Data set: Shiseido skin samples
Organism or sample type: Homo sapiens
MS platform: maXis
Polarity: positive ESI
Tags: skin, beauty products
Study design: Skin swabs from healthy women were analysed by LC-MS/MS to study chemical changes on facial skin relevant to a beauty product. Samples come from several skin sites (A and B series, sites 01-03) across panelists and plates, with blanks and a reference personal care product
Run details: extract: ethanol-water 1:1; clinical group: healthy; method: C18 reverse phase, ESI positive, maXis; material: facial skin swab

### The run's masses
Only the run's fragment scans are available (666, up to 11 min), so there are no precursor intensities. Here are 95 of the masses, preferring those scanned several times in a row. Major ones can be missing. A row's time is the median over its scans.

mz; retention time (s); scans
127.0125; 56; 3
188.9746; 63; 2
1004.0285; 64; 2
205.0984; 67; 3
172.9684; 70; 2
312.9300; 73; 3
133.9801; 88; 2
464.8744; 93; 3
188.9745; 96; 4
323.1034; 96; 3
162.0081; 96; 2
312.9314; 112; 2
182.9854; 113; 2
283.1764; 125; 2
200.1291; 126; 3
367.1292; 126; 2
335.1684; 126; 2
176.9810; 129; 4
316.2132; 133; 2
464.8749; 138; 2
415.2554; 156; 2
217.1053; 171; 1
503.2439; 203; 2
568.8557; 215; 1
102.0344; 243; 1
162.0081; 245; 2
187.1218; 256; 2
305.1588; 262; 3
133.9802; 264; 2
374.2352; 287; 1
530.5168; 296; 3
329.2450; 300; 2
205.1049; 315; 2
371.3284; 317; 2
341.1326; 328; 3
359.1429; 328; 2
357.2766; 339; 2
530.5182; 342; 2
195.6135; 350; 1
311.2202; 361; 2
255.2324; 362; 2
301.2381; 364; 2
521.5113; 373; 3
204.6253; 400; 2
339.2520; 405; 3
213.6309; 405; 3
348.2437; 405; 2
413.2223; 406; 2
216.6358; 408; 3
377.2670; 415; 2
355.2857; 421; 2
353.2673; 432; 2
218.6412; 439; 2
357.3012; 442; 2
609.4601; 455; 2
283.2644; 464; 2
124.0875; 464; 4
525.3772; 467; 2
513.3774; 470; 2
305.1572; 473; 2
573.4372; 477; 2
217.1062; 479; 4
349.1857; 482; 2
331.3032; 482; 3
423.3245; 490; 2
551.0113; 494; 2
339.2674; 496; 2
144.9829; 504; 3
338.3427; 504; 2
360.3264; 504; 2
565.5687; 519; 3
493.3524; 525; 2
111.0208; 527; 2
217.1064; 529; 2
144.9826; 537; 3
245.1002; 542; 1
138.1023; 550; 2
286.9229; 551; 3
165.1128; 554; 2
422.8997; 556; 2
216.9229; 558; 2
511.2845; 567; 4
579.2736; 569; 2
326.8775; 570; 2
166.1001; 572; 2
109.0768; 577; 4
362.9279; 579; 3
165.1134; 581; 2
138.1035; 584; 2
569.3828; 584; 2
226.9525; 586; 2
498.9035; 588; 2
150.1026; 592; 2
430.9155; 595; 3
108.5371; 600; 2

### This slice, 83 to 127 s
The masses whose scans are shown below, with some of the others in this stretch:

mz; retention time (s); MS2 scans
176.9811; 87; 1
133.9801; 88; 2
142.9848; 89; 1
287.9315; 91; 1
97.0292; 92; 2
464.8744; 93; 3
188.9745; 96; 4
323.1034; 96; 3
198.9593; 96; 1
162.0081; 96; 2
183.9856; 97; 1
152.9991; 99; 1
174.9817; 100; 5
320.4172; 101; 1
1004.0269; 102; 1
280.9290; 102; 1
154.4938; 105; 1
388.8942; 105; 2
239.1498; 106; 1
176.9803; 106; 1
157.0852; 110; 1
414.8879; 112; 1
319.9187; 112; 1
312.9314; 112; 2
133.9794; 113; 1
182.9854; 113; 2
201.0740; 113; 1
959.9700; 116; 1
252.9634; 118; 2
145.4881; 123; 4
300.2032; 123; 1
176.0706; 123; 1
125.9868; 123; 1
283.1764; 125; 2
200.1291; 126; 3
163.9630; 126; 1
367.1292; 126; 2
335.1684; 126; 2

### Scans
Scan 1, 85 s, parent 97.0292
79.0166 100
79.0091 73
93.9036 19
Tentative composition C5H5O2+. (p = 0.51).
Annotated peaks:
  79.0166 C5H3O+
Chance of each structure for C5H4O2 [M+H]+:
  2-Pyrone, O=c1cccco1, p=18%
  none of these, p=82%

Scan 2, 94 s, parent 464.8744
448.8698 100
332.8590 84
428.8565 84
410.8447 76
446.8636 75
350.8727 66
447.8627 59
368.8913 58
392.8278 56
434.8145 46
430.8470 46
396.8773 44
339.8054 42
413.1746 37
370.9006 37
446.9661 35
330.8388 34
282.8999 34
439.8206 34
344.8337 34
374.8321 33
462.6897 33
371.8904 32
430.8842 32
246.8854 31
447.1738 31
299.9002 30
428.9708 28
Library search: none. Formula: undetermined. Neutral losses: H2O to 446.8636, H2S to 430.8842, 2 H2O to 428.8565, 3 H2O to 410.8447.

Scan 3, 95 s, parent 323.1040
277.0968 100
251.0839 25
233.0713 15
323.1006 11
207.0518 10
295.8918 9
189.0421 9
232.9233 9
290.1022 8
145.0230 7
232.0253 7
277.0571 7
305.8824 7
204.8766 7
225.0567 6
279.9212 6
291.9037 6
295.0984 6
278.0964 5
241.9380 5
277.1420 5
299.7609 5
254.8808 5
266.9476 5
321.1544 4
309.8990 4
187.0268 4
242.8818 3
C18H15N2O4+; most likely C18H14N2O4 as [M+H]+. No structure assigned. A better scan would help confirm this. (p = 0.70).
Annotated peaks:
  323.1006 precursor
  277.0968 C17H13N2O2+
  251.0839 C15H11N2O2+
  233.0713 C15H9N2O+
  225.0567 C14H9O3+
  145.0230 C4H5N2O4+
Chance of each structure for C18H14N2O4 [M+H]+:
  CC(C(=O)O)N1C(=O)c2ccccc2N2C(=O)c3ccccc3C21 (in silico), p=12%
  none of these, p=88%

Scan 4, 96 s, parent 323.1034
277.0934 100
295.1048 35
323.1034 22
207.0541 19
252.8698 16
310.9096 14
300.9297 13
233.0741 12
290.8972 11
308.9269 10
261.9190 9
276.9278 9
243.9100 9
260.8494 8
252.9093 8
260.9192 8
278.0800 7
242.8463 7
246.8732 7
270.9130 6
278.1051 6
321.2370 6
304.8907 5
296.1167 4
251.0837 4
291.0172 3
Tentative composition C18H15N2O4+. A better scan would help confirm this.

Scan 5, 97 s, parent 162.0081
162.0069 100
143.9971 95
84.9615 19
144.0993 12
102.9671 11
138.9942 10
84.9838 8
Likely inorganic or metal-containing ion. (p = 0.80)

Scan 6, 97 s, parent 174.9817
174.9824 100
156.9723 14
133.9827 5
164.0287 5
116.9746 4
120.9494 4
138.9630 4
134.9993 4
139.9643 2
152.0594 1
Likely inorganic or metal-containing ion. A better scan would help confirm this. (p = 0.74)

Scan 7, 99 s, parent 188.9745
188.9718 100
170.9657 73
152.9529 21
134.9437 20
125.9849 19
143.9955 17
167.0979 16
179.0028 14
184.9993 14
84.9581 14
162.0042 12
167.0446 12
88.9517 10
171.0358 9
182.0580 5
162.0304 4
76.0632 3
Likely inorganic or metal-containing ion. A better scan would help confirm this. (p = 0.78)

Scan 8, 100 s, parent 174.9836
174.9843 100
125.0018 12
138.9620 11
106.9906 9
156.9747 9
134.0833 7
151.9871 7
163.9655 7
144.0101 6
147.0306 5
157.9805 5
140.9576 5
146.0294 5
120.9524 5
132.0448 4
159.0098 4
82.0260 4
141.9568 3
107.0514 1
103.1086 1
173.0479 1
Likely inorganic or metal-containing ion. A better scan would help confirm this. (p = 0.76)

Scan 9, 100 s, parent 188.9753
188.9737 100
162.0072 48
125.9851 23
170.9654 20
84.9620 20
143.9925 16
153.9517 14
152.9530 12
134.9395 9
Likely inorganic or metal-containing ion. (p = 0.80)

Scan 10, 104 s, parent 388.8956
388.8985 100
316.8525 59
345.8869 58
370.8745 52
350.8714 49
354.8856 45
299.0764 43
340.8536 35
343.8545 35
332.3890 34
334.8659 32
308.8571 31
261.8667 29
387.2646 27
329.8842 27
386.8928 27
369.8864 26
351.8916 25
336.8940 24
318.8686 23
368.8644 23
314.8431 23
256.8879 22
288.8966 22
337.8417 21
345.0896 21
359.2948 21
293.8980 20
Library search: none. Formula: undetermined. Neutral losses: HNCO to 345.8869, 3 H2O to 334.8659.

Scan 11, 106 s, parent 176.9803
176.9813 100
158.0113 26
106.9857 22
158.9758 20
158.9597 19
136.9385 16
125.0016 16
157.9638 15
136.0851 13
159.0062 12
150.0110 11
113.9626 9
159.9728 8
Tentative composition C6H2NaO5+. This ion alone may not settle the call. Much of the strong signal is not assigned to this ion.

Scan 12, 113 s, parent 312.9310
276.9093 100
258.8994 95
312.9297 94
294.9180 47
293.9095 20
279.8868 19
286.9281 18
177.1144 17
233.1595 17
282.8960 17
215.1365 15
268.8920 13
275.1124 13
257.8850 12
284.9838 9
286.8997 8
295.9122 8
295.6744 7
Likely inorganic or metal-containing ion. A better scan would help confirm this. (p = 0.74)

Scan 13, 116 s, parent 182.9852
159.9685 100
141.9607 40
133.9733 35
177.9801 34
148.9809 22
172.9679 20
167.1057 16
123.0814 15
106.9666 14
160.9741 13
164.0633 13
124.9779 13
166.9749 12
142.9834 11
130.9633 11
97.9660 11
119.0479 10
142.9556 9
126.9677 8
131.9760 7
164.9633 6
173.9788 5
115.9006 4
Likely inorganic or metal-containing ion. A better scan would help confirm this. (p = 0.78)

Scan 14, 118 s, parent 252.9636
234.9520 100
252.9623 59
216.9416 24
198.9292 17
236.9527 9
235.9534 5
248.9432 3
Likely inorganic or metal-containing ion. (p = 0.80)

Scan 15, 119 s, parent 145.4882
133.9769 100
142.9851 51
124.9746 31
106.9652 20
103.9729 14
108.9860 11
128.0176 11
Likely inorganic or metal-containing ion. (p = 0.80)

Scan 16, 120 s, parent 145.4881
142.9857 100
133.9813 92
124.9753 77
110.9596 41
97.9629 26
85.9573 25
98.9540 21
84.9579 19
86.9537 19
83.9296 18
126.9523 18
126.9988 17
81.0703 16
Likely inorganic or metal-containing ion. A better scan would help confirm this. (p = 0.68)

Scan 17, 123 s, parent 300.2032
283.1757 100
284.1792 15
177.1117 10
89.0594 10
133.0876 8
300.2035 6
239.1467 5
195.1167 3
C12H26O7, seen as [M+NH4]+; assigned to Hexaethylene glycol, OCCOCCOCCOCCOCCOCCO. (p = 0.95).
Annotated peaks:
  300.2035 precursor
  283.1757 C12H27O7+
  239.1467 C10H23O6+ (*OCCOCCOCCOCCOCCO)
  133.0876 C6H13O3+ (*CCOCCOCCO)
  89.0594 C4H9O2+ (*CCOCCO)
Chance of each structure for C12H26O7 [M+NH4]+:
  Hexaethylene glycol, OCCOCCOCCOCCOCCOCCO, p=95%
  none of these, p=5%

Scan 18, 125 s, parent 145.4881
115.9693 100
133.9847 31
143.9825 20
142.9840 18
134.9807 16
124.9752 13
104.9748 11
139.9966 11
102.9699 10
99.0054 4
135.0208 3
Likely inorganic or metal-containing ion. A better scan would help confirm this. (p = 0.68)

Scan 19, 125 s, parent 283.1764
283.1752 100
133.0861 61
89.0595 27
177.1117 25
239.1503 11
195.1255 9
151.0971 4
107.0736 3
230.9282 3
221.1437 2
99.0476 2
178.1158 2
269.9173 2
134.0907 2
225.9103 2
Appears at about the same time as scan 17, and together they fit one molecule, C12H26O7, as [M+NH4]+ there and [M+H]+ here. C12H26O7, seen as [M+H]+; assigned to Hexaethylene glycol, OCCOCCOCCOCCOCCOCCO. (p = 0.94). Likely class: Organooxygen compounds.
Annotated peaks:
  283.1752 precursor
  239.1503 C10H23O6+
  177.1117 C8H17O4+ (*CCOCCOCCOCCO)
  151.0971 C6H15O4+ (*OCCOCCOCCO)
  133.0861 C6H13O3+ (*CCOCCOCCO)
  89.0595 C4H9O2+ (*CCOCCO)
Chance of each structure for C12H26O7 [M+H]+:
  Hexaethylene glycol, OCCOCCOCCOCCOCCOCCO, p=94%
  none of these, p=6%

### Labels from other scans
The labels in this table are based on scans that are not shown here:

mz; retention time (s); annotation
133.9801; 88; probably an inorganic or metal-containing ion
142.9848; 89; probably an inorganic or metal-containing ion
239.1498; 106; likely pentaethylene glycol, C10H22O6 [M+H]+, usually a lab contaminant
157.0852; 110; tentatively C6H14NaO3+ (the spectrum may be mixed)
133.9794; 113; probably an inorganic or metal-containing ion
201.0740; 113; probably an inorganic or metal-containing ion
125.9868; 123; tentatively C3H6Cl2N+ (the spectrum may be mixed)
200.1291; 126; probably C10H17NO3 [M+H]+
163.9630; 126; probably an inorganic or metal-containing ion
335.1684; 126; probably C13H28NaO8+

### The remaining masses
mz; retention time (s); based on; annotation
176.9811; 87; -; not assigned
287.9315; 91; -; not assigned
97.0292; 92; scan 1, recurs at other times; tentatively C5H5O2+ (perhaps background, or a peak's tail)
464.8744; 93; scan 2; not assigned
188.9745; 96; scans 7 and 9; probably an inorganic or metal-containing ion
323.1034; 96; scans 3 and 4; probably C18H14N2O4 [M+H]+
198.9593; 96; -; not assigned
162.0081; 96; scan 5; probably an inorganic or metal-containing ion
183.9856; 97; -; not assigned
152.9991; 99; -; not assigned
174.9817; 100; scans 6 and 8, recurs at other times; probably an inorganic or metal-containing ion (perhaps background, or a peak's tail)
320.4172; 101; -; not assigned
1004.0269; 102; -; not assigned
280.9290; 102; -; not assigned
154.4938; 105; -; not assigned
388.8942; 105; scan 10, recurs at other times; not assigned (perhaps background, or a peak's tail)
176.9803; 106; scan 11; tentatively C6H2NaO5+ (the spectrum may be mixed)
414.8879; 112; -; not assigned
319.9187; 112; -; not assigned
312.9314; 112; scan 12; probably an inorganic or metal-containing ion
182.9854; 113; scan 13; probably an inorganic or metal-containing ion
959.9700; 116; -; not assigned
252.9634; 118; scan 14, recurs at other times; probably an inorganic or metal-containing ion (perhaps background, or a peak's tail)
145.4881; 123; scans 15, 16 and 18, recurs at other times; probably an inorganic or metal-containing ion (perhaps background, or a peak's tail)
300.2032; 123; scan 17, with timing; probably [M+NH4]+ of the molecule that gives 283.1764 (Hexaethylene glycol), usually a lab contaminant
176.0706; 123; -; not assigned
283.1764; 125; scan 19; Hexaethylene glycol, C12H26O7 [M+H]+, usually a lab contaminant
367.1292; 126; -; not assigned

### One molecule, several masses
- At 125 s, 2 masses probably come from one molecule, Hexaethylene glycol (C12H26O7), usually a lab contaminant: 283.1764 [M+H]+ and 300.2032 [M+NH4]+.